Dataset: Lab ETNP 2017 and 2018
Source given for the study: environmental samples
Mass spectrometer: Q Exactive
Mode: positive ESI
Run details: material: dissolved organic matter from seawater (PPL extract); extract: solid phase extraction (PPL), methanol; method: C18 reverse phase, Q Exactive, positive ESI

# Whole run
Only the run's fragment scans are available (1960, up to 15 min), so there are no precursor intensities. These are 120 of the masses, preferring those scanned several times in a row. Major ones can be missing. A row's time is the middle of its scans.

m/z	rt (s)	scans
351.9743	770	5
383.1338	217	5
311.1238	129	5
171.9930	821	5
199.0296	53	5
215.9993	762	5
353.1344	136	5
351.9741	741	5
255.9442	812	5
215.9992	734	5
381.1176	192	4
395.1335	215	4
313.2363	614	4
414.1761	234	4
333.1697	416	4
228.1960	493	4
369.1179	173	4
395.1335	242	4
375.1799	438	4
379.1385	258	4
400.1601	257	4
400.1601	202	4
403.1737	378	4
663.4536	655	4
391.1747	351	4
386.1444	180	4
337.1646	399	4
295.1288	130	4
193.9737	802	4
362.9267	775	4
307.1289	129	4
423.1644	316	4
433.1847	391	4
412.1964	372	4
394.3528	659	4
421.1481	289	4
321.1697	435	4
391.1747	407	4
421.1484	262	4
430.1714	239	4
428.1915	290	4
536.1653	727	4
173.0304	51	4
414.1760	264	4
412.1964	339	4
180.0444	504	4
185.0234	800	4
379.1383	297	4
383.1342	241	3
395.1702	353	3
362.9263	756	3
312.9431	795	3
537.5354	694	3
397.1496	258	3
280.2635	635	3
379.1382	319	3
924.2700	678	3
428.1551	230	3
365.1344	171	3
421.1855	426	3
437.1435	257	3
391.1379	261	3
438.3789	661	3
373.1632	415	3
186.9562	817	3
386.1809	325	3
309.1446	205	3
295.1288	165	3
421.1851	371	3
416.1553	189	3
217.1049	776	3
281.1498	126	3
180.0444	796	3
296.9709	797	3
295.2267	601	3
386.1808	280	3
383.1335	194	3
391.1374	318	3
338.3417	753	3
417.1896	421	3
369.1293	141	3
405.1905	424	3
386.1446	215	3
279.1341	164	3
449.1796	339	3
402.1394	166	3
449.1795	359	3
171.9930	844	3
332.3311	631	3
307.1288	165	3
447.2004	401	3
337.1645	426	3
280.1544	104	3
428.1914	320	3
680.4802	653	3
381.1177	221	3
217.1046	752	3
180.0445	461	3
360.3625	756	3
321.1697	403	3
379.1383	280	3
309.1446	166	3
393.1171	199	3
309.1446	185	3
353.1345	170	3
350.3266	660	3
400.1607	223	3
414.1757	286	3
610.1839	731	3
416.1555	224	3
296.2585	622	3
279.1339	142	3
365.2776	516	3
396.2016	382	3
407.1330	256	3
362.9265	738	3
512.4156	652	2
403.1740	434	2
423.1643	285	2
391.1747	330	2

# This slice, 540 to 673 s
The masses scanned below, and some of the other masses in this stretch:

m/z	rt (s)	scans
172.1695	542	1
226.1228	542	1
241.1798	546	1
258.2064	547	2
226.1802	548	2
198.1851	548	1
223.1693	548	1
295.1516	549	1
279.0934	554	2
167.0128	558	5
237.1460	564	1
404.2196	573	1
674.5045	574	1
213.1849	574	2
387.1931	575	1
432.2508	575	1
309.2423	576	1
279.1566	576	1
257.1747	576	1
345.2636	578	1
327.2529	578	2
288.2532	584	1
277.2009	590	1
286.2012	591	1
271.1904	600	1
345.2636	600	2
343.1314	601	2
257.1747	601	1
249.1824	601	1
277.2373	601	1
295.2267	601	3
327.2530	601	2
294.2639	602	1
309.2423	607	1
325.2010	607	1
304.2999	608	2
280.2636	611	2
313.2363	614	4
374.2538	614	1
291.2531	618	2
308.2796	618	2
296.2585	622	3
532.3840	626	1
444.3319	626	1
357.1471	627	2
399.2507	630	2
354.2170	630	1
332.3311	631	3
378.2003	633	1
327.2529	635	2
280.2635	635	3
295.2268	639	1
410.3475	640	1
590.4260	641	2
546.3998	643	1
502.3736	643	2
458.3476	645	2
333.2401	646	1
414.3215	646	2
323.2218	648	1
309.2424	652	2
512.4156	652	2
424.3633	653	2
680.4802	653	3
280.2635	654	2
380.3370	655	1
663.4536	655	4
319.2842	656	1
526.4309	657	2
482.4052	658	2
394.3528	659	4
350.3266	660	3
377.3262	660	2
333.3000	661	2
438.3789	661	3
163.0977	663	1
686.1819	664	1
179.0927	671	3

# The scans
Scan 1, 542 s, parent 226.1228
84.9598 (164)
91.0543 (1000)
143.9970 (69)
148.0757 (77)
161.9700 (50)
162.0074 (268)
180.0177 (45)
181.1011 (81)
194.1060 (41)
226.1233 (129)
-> Tentative composition C15H16NO+. Estimated probability 0.82.
Peaks: 91.0543 = C7H7+ (loss of C8H9NO); 148.0757 = C9H10NO+ (loss of C6H6); 181.1011 = C14H13+ (loss of CH3NO); 226.1233 = C15H16NO+ (precursor)

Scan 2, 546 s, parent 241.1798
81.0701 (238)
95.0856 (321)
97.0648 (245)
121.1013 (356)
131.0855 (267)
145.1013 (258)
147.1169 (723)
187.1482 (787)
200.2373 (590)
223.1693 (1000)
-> Tentatively the lipid FA 14:2;O (C14H24O3, [M+H]+). Estimated probability 0.51.
Peaks: 81.0701 = C6H9+ (loss of C8H16O3); 95.0856 = C7H11+ (loss of C7H14O3); 97.0648 = C6H9O+ (loss of C8H16O2); 121.1013 = C9H13+ (loss of C5H12O3); 131.0855 = C10H11+; 145.1013 = C11H13+; 147.1169 = C11H15+; 187.1482 = C14H19+ (loss of 3 H2O); 223.1693 = C14H23O2+ (loss of H2O)

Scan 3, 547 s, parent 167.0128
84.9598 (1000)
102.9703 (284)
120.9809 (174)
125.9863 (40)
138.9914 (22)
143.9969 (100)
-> Likely inorganic or metal-containing ion. Estimated probability 0.80.

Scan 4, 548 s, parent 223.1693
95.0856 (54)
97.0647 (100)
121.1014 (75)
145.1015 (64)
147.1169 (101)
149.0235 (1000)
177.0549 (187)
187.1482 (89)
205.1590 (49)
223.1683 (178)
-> Ion formula C14H23O2+; adduct and structure open. Much of the strong signal is not assigned to this ion.

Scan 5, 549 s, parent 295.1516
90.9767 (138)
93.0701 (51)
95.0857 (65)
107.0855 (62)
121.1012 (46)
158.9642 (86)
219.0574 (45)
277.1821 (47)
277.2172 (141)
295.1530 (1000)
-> Ion formula C14H24NaO5+; adduct and structure open. This ion alone may not settle the call. Estimated probability 0.98.
Peaks: 93.0701 = C7H9+; 95.0857 = C7H11+; 107.0855 = C8H11+ (loss of C6H13NaO5); 121.1012 = C9H13+ (loss of C5H11NaO5); 295.1530 = C14H24NaO5+ (precursor)

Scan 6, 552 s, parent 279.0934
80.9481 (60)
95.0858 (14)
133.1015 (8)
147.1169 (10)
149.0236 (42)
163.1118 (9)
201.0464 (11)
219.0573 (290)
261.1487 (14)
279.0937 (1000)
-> Ion formula C18H16OP+; adduct and structure open.

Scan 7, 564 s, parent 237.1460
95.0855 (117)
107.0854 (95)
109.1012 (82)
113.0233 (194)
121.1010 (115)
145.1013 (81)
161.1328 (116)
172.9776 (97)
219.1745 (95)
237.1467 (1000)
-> Tentative composition C12H22NaO3+. Estimated probability 0.79.
Peaks: 95.0855 = C7H11+ (loss of C5H11NaO3); 107.0854 = C8H11+; 109.1012 = C8H13+ (loss of C4H9NaO3); 121.1010 = C9H13+; 145.1013 = C11H13+; 161.1328 = C12H17+; 237.1467 = C12H22NaO3+ (precursor)

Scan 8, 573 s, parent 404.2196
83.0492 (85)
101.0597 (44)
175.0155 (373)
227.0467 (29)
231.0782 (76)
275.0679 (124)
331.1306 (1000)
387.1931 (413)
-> Likely metal adduct ion. Estimated probability 0.57.

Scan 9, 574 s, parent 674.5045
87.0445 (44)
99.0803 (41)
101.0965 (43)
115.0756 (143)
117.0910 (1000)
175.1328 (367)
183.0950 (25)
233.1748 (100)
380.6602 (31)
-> Likely PPG (11), CC(O)COC(C)COC(C)COC(C)COC(C)COC(C)COC(C)COC(C)COC(C)COC(C)COC(C)CO (C33H68O12, [M+NH4]+). Estimated probability 0.71. Likely class: Organooxygen compounds.
Candidates for C33H68O12 [M+NH4]+, with the chance of each: PPG (11), CC(O)COC(C)COC(C)COC(C)COC(C)COC(C)COC(C)COC(C)COC(C)COC(C)COC(C)CO 0.71; something else 0.29
Peaks: 87.0445 = C4H7O2+; 99.0803 = C6H11O+; 101.0965 = C6H13O+; 115.0756 = C6H11O2+; 117.0910 = C6H13O2+; 175.1328 = C9H19O3+; 233.1748 = C12H25O4+

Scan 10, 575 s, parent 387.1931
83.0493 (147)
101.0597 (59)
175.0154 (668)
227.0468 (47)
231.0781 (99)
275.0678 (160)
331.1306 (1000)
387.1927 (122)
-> Tentative composition C21H27N2O5+.

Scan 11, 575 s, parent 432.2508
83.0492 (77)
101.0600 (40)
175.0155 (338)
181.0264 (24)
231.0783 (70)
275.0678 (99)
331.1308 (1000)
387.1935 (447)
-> Tentative composition C21H39NO6P+. This ion alone may not settle the call. Estimated probability 0.72.
Peaks: 83.0492 = C5H7O+; 101.0600 = C5H9O2+; 175.0155 = C6H8O4P+; 231.0783 = C10H16O4P+; 275.0678 = C11H16O6P+ (loss of C10H23N); 331.1308 = C15H24O6P+ (loss of C6H15N); 387.1935 = C19H32O6P+ (loss of C2H7N)

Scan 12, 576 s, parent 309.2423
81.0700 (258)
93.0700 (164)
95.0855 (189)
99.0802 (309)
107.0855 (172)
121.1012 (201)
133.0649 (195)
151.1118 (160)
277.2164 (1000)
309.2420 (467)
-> Likely formula C19H32O3 ([M+H]+, ion C19H33O3+). Estimated probability 0.84.
Peaks: 81.0700 = C6H9+; 93.0700 = C7H9+; 95.0855 = C7H11+; 99.0802 = C6H11O+; 107.0855 = C8H11+; 121.1012 = C9H13+ (loss of C10H20O3); 133.0649 = C9H9O+; 151.1118 = C10H15O+ (loss of C9H18O2); 277.2164 = C18H29O2+ (loss of CH4O); 309.2420 = C19H33O3+ (precursor)

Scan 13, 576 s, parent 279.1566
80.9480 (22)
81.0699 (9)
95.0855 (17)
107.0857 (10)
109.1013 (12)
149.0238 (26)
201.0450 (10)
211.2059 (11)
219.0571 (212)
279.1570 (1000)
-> Tentative composition C14H24NaO4+.

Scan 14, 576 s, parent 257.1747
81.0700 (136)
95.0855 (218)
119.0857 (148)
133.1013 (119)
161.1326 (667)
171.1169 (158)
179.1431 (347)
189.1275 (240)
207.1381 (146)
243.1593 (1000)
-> Tentatively the lipid FA 13:2;O2 methyl ester (C14H24O4, [M+H]+). Estimated probability 0.56.
Peaks: 81.0700 = C6H9+ (loss of C8H16O4); 95.0855 = C7H11+ (loss of C7H14O4); 119.0857 = C9H11+; 133.1013 = C10H13+; 161.1326 = C12H17+; 171.1169 = C13H15+; 179.1431 = C12H19O+ (loss of C2H6O3); 189.1275 = C13H17O+; 207.1381 = C13H19O2+; 243.1593 = C13H23O4+ (loss of CH2)

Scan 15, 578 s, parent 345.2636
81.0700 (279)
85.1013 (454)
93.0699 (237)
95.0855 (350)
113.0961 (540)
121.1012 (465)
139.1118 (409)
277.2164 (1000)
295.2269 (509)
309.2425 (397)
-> Tentatively the lipid FA 18:1;O3 methyl ester (C19H36O5, [M+H]+). Estimated probability 0.54.
Peaks: 81.0700 = C6H9+; 85.1013 = C6H13+; 93.0699 = C7H9+; 95.0855 = C7H11+; 113.0961 = C7H13O+; 121.1012 = C9H13+; 139.1118 = C9H15O+; 277.2164 = C18H29O2+; 295.2269 = C18H31O3+; 309.2425 = C19H33O3+ (loss of 2 H2O)

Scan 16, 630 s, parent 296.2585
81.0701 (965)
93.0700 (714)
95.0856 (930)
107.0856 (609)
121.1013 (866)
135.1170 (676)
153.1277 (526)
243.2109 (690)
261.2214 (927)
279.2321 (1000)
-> Ion formula C18H34NO2+; adduct and structure open. Estimated probability 1.00.
Peaks: 81.0701 = C6H9+; 93.0700 = C7H9+; 95.0856 = C7H11+; 107.0856 = C8H11+ (loss of C10H23NO2); 121.1013 = C9H13+ (loss of C9H21NO2); 135.1170 = C10H15+ (loss of C8H19NO2); 153.1277 = C10H17O+ (loss of C8H17NO); 243.2109 = C18H27+ (loss of 2 H2O + NH3); 261.2214 = C18H29O+ (loss of H2O + NH3); 279.2321 = C18H31O2+ (loss of NH3)

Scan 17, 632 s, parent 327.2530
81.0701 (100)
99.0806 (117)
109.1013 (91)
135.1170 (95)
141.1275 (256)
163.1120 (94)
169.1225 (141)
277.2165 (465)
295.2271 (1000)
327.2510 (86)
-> Likely formula C19H34O4 ([M+H]+, ion C19H35O4+). Estimated probability 0.99. Likely class: Fatty Acyls.
Candidates for C19H34O4 [M+H]+, with the chance of each: CCCCCC(=O)CCCC(=O)CCCCCCCC(=O)OC (in silico) 0.09; methyl 9,12-dioxooctadecanoate, CCCCCCC(=O)CCC(=O)CCCCCCCC(=O)OC 0.07; something else 0.84
Peaks: 81.0701 = C6H9+; 99.0806 = C6H11O+; 109.1013 = C8H13+; 135.1170 = C10H15+ (loss of C9H20O4); 141.1275 = C9H17O+ (loss of C10H18O3); 163.1120 = C11H15O+; 169.1225 = C10H17O2+ (loss of C9H18O2); 277.2165 = C18H29O2+; 295.2271 = C18H31O3+ (loss of CH4O); 327.2510 = C19H35O4+ (precursor)

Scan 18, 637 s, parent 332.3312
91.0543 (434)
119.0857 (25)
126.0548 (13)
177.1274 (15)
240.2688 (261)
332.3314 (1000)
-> Benzyl-dimethyl-tetradecylammonium, CCCCCCCCCCCCCC[N+](C)(C)Cc1ccccc1 or a close isomer (C23H42N, [M]+). Estimated probability 0.99. Likely class: Benzene and substituted derivatives.
Peaks: 91.0543 = C7H7+; 119.0857 = C9H11+; 240.2688 = C16H34N+ (loss of C7H8); 332.3314 = C23H42N+ (precursor)

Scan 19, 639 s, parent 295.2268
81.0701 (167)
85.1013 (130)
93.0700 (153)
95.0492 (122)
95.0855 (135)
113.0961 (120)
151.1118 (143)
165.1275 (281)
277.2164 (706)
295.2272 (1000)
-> Ion formula C18H31O3+; adduct and structure open. Estimated probability 1.00.
Peaks: 81.0701 = C6H9+; 85.1013 = C6H13+; 93.0700 = C7H9+; 95.0492 = C6H7O+; 95.0855 = C7H11+; 113.0961 = C7H13O+ (loss of C11H18O2); 151.1118 = C10H15O+ (loss of C8H16O2); 165.1275 = C11H17O+ (loss of C7H14O2); 277.2164 = C18H29O2+ (loss of H2O); 295.2272 = C18H31O3+ (precursor)

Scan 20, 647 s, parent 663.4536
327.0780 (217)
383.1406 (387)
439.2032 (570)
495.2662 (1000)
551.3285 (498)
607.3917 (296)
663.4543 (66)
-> C42H63O4P, seen as [M+H]+. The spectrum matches Tris(2,4-di-tert-butylphenyl)phosphate, CC(C)(C)c1ccc(OP(=O)(Oc2ccc(C(C)(C)C)cc2C(C)(C)C)Oc2ccc(C(C)(C)C)cc2C(C)(C)C)c(C(C)(C)C)c1 (MSI level 2). Compound class: Organic acids and derivatives > Organic phosphoric acids and derivatives.
Peaks: 383.1406 = C22H24O4P+; 439.2032 = C26H32O4P+; 495.2662 = C30H40O4P+ (loss of C12H24); 551.3285 = C34H48O4P+ (loss of C8H16); 607.3917 = C38H56O4P+ (loss of C4H8); 663.4543 = C42H64O4P+ (precursor)

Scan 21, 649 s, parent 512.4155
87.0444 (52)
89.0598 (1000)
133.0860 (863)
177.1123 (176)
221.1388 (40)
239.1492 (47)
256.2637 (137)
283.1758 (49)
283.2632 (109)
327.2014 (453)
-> Likely formula C26H54O8 ([M+NH4]+, ion C26H58NO8+). Estimated probability 0.95. Likely class: Organooxygen compounds.
Peaks: 87.0444 = C4H7O2+; 89.0598 = C4H9O2+; 133.0860 = C6H13O3+; 177.1123 = C8H17O4+; 221.1388 = C10H21O5+; 239.1492 = C10H23O6+; 256.2637 = C16H34NO+; 283.1758 = C12H27O7+; 327.2014 = C14H31O8+ (loss of C12H27N)

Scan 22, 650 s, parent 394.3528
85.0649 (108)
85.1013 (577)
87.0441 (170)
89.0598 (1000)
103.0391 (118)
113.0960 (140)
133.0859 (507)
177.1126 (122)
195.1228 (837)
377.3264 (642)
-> Likely formula C21H44O5 ([M+NH4]+, ion C21H48NO5+). Estimated probability 0.99. Likely class: Organooxygen compounds.
Candidates for C21H44O5 [M+NH4]+, with the chance of each: 2-[2-[2-(2-tridecoxyethoxy)ethoxy]ethoxy]ethanol, CCCCCCCCCCCCCOCCOCCOCCOCCO 0.39; 2-[2-[2-[2-(11-methyldodecoxy)ethoxy]ethoxy]ethoxy]ethanol, CC(C)CCCCCCCCCCOCCOCCOCCOCCO 0.11; CCCCCCCCCC(C)CCOCCOCCOCCOCCO (in silico) 0.03; something else 0.47
Peaks: 85.0649 = C5H9O+; 85.1013 = C6H13+; 87.0441 = C4H7O2+; 103.0391 = C4H7O3+; 113.0960 = C7H13O+; 195.1228 = C8H19O5+ (loss of C13H29N); 377.3264 = C21H45O5+ (loss of NH3)

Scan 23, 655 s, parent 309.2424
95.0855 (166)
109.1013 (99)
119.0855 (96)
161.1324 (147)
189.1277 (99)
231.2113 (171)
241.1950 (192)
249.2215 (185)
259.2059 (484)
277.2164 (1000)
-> Ion formula C19H33O3+; adduct and structure open. Estimated probability 1.00.
Peaks: 95.0855 = C7H11+; 109.1013 = C8H13+; 119.0855 = C9H11+ (loss of C10H22O3); 161.1324 = C12H17+ (loss of C7H16O3); 231.2113 = C17H27+ (loss of C2H6O3); 241.1950 = C18H25+; 249.2215 = C17H29O+ (loss of C2H4O2); 259.2059 = C18H27O+; 277.2164 = C18H29O2+ (loss of CH4O)

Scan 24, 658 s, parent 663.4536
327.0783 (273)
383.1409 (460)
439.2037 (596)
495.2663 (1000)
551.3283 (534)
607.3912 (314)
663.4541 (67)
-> [M+H]+, C42H63O4P, CC(C)(C)c1ccc(OP(=O)(Oc2ccc(C(C)(C)C)cc2C(C)(C)C)Oc2ccc(C(C)(C)C)cc2C(C)(C)C)c(C(C)(C)C)c1, Tris(2,4-di-tert-butylphenyl)phosphate [level 2]. Class: Organic acids and derivatives / Organic phosphoric acids and derivatives.
Peaks: 383.1409 = C22H24O4P+; 439.2037 = C26H32O4P+; 495.2663 = C30H40O4P+ (loss of C12H24); 551.3283 = C34H48O4P+ (loss of C8H16); 607.3912 = C38H56O4P+ (loss of C4H8); 663.4541 = C42H64O4P+ (precursor)

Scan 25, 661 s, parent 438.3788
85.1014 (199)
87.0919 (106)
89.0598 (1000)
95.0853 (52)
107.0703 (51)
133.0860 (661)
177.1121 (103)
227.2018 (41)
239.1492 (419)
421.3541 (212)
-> Likely formula C23H48O6 ([M+NH4]+, ion C23H52NO6+). Estimated probability 0.97. Likely class: Organooxygen compounds.
Peaks: 85.1014 = C6H13+; 95.0853 = C7H11+; 107.0703 = C4H11O3+; 239.1492 = C10H23O6+ (loss of C13H29N)

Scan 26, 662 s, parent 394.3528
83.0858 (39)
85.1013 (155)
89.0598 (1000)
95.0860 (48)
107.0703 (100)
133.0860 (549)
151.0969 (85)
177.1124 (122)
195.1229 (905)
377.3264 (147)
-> Likely formula C21H44O5 ([M+NH4]+, ion C21H48NO5+). Estimated probability 0.96. Likely class: Organooxygen compounds.
Candidates for C21H44O5 [M+NH4]+, with the chance of each: 2-[2-[2-(2-tridecoxyethoxy)ethoxy]ethoxy]ethanol, CCCCCCCCCCCCCOCCOCCOCCOCCO 0.13; 2-[2-[2-(2-tridecan-7-yloxyethoxy)ethoxy]ethoxy]ethanol, CCCCCCC(CCCCCC)OCCOCCOCCOCCO 0.06; CCCCCCCCCCCC(C)OCCOCCOCCOCCO (in silico) 0.04; something else 0.77
Peaks: 85.1013 = C6H13+; 95.0860 = C7H11+; 107.0703 = C4H11O3+; 151.0969 = C6H15O4+; 195.1229 = C8H19O5+ (loss of C13H29N); 377.3264 = C21H45O5+ (loss of NH3)

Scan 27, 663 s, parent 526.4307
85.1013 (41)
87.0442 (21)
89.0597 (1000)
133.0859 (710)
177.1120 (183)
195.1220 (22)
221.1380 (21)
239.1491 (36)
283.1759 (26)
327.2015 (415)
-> Likely formula C27H56O8 ([M+NH4]+, ion C27H60NO8+). Estimated probability 0.99. Likely class: Organooxygen compounds.
Candidates for C27H56O8 [M+NH4]+, with the chance of each: CCCCCCCCCCCCCOCCOCCOCCOCCOCCOCCOCCO 0.19; CCCCCCCCCCCC(C)OCCOCCOCCOCCOCCOCCOCCO (in silico) 0.10; something else 0.71
Peaks: 85.1013 = C6H13+; 327.2015 = C14H31O8+ (loss of C13H29N)

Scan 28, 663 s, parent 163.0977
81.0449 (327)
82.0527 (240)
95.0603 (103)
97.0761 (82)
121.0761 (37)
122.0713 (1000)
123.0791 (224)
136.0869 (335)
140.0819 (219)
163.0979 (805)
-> Ion formula C8H11N4+; adduct and structure open. Estimated probability 1.00.
Peaks: 81.0449 = C4H5N2+ (loss of C4H6N2); 95.0603 = C5H7N2+ (loss of C3H4N2); 97.0761 = C5H9N2+ (loss of C3H2N2); 122.0713 = C6H8N3+ (loss of C2H3N); 123.0791 = C6H9N3+•; 136.0869 = C7H10N3+ (loss of HCN); 163.0979 = C8H11N4+ (precursor)

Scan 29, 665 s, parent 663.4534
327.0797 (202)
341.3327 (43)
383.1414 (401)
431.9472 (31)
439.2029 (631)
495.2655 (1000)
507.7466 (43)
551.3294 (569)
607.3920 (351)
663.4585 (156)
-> [M+H]+ of Tris(2,4-di-tert-butylphenyl)phosphate (C42H63O4P); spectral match. CC(C)(C)c1ccc(OP(=O)(Oc2ccc(C(C)(C)C)cc2C(C)(C)C)Oc2ccc(C(C)(C)C)cc2C(C)(C)C)c(C(C)(C)C)c1. Class: Organic phosphoric acids and derivatives.
Peaks: 383.1414 = C22H24O4P+; 439.2029 = C26H32O4P+; 495.2655 = C30H40O4P+ (loss of C12H24); 551.3294 = C34H48O4P+ (loss of C8H16); 607.3920 = C38H56O4P+ (loss of C4H8); 663.4585 = C42H64O4P+ (precursor)

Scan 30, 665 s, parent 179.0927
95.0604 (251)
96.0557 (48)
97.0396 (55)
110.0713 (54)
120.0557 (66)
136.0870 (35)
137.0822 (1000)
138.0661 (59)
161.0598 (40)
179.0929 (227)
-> Ion formula C8H11N4O+; adduct and structure open. Estimated probability 1.00.
Peaks: 95.0604 = C5H7N2+ (loss of C3H4N2O); 96.0557 = C4H6N3+ (loss of C4H5NO); 97.0396 = C4H5N2O+ (loss of C4H6N2); 110.0713 = C5H8N3+ (loss of C3H3NO); 120.0557 = C6H6N3+ (loss of C2H5NO); 137.0822 = C6H9N4+ (loss of C2H2O); 138.0661 = C6H8N3O+ (loss of C2H3N); 179.0929 = C8H11N4O+ (precursor)

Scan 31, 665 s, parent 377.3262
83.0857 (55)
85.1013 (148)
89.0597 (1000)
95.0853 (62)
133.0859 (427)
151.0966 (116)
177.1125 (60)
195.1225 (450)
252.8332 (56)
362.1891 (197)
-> This mass peaks at the same time as that of scan 22, and the two masses fit one molecule, C21H44O5, as [M+NH4]+ there and [M+H]+ here. The ion is then C21H45O5+.
Peaks: 83.0857 = C6H11+; 85.1013 = C6H13+; 95.0853 = C7H11+; 151.0966 = C6H15O4+; 195.1225 = C8H19O5+ (loss of C13H26)

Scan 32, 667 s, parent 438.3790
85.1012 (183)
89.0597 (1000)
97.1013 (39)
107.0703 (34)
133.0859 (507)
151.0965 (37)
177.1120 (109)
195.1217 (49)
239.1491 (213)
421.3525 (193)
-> Likely formula C23H48O6 ([M+NH4]+, ion C23H52NO6+). Estimated probability 0.99. Likely class: Organooxygen compounds.
Peaks: 85.1012 = C6H13+; 239.1491 = C10H23O6+ (loss of C13H29N); 421.3525 = C23H49O6+ (loss of NH3)

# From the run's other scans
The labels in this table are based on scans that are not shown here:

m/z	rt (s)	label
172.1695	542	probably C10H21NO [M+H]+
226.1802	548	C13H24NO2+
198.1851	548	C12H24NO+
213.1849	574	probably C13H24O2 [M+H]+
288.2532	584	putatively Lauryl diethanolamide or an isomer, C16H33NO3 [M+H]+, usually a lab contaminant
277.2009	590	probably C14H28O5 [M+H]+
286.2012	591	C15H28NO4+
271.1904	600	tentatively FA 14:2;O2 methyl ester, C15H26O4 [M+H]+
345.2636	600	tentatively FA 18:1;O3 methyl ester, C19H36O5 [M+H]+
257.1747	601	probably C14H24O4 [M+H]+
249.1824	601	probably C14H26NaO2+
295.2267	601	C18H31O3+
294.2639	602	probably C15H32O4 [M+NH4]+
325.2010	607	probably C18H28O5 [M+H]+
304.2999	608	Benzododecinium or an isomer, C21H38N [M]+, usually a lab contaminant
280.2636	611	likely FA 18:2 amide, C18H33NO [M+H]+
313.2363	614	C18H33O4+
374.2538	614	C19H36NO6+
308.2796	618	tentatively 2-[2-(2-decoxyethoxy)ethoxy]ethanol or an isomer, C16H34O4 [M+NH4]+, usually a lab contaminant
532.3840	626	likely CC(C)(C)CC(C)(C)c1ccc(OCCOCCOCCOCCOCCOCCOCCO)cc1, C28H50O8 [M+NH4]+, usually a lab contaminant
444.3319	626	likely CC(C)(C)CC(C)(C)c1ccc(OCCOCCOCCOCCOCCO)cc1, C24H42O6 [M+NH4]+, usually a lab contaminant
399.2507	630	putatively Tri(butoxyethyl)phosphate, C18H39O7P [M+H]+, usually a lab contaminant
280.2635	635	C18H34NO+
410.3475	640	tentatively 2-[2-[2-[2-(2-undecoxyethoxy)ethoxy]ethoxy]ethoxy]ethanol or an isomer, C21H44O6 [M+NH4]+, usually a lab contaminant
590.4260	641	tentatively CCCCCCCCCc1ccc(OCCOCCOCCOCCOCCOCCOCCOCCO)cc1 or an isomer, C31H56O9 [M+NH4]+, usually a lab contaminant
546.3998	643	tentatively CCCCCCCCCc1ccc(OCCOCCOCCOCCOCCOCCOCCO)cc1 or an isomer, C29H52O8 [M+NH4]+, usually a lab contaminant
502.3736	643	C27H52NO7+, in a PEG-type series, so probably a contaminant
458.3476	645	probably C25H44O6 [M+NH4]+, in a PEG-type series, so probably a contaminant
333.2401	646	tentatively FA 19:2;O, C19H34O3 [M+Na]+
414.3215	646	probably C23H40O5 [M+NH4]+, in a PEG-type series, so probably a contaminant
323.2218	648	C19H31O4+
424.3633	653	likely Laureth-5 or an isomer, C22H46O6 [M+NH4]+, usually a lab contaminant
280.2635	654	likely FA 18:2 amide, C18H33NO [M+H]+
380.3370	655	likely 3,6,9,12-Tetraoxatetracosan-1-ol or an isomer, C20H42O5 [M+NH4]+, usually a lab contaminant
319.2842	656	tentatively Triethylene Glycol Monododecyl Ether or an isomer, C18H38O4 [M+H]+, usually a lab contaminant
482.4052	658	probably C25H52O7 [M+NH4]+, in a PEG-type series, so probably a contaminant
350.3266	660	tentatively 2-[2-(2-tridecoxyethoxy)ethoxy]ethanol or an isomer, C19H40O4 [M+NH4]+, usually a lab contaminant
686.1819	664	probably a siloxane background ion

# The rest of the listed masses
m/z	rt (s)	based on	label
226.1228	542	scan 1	tentatively C15H16NO+
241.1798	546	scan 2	tentatively FA 14:2;O, C14H24O3 [M+H]+
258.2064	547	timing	probably [M+NH4]+ of the molecule that gives 241.1798 (tentatively FA 14:2;O)
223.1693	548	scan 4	probably C14H23O2+ (the spectrum may be mixed)
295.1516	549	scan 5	probably C14H24NaO5+
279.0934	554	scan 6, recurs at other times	probably C18H16OP+ (perhaps background, or a peak's tail)
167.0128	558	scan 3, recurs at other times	probably an inorganic or metal-containing ion (perhaps background, or a peak's tail)
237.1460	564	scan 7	tentatively C12H22NaO3+
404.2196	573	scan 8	probably a metal adduct ion
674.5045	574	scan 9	likely PPG (11), C33H68O12 [M+NH4]+, usually a lab contaminant
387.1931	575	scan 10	tentatively C21H27N2O5+
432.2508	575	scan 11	tentatively C21H39NO6P+
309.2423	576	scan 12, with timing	probably [M+H-2H2O]+ of the molecule that gives 345.2636 (tentatively FA 18:1;O3 methyl ester)
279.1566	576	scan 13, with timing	probably [M+Na]+ of the molecule that gives 257.1747 (tentatively FA 13:2;O2 methyl ester)
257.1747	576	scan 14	tentatively FA 13:2;O2 methyl ester, C14H24O4 [M+H]+
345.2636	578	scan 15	tentatively FA 18:1;O3 methyl ester, C19H36O5 [M+H]+
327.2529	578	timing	probably [M+H-H2O]+ of the molecule that gives 345.2636 (tentatively FA 18:1;O3 methyl ester)
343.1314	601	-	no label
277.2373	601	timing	probably [M+H]+ of the molecule that gives 294.2639 (C15H32O4)
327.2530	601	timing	probably [M+H-H2O]+ of the molecule that gives 345.2636 (tentatively FA 18:1;O3 methyl ester)
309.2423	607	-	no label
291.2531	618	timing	probably [M+H]+ of the molecule that gives 308.2796 (tentatively 2-[2-(2-decoxyethoxy)ethoxy]ethanol or an isomer), usually a lab contaminant
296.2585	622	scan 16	C18H34NO2+
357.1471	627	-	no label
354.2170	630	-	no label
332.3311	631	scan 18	Benzyl-dimethyl-tetradecylammonium or an isomer, C23H42N [M]+, usually a lab contaminant
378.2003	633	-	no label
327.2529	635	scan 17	probably C19H34O4 [M+H]+
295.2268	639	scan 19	C18H31O3+
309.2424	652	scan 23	C19H33O3+
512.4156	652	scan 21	probably C26H54O8 [M+NH4]+, in a PEG-type series, so probably a contaminant
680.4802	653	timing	probably [M+NH4]+ of the molecule that gives 663.4536 (putatively Tris(2,4-di-tert-butylphenyl)phosphate), usually a lab contaminant
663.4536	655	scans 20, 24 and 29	putatively Tris(2,4-di-tert-butylphenyl)phosphate, C42H63O4P [M+H]+, usually a lab contaminant
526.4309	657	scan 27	probably C27H56O8 [M+NH4]+, in a PEG-type series, so probably a contaminant
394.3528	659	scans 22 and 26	probably C21H44O5 [M+NH4]+, in a PEG-type series, so probably a contaminant
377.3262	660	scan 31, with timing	probably [M+H]+ of the molecule that gives 394.3528 (C21H44O5), in a PEG-type series, so probably a contaminant
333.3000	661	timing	probably [M+H]+ of the molecule that gives 350.3266 (tentatively 2-[2-(2-tridecoxyethoxy)ethoxy]ethanol or an isomer), usually a lab contaminant
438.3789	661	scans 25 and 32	probably C23H48O6 [M+NH4]+, in a PEG-type series, so probably a contaminant
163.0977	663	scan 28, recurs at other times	C8H11N4+ (perhaps background, or a peak's tail)
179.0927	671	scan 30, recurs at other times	C8H11N4O+ (perhaps background, or a peak's tail)

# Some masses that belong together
- At 546 s, 2 masses probably come from one molecule, tentatively FA 14:2;O (C14H24O3): 241.1798 [M+H]+ and 258.2064 [M+NH4]+.
- At 576 s, 2 masses probably come from one molecule, tentatively FA 13:2;O2 methyl ester (C14H24O4): 257.1747 [M+H]+ and 279.1566 [M+Na]+.
- At 578 s, 3 masses probably come from one molecule, tentatively FA 18:1;O3 methyl ester (C19H36O5): 345.2636 [M+H]+, 327.2529 [M+H-H2O]+ and 309.2423 [M+H-2H2O]+.
- At 600 s, 2 masses probably come from one molecule, tentatively FA 18:1;O3 methyl ester (C19H36O5): 345.2636 [M+H]+ and 327.2530 [M+H-H2O]+.
- At 602 s, 2 masses probably come from one molecule, C15H32O4: 294.2639 [M+NH4]+ and 277.2373 [M+H]+.
- At 618 s, 2 masses probably come from one molecule, tentatively 2-[2-(2-decoxyethoxy)ethoxy]ethanol or an isomer (C16H34O4), usually a lab contaminant: 308.2796 [M+NH4]+ and 291.2531 [M+H]+.
- At 655 s, 2 masses probably come from one molecule, putatively Tris(2,4-di-tert-butylphenyl)phosphate (C42H63O4P), usually a lab contaminant: 663.4536 [M+H]+ and 680.4802 [M+NH4]+.
- At 659 s, 2 masses probably come from one molecule, C21H44O5, in a PEG-type series, so probably a contaminant: 394.3528 [M+NH4]+ and 377.3262 [M+H]+.
- At 660 s, 2 masses probably come from one molecule, tentatively 2-[2-(2-tridecoxyethoxy)ethoxy]ethanol or an isomer (C19H40O4), usually a lab contaminant: 350.3266 [M+NH4]+ and 333.3000 [M+H]+.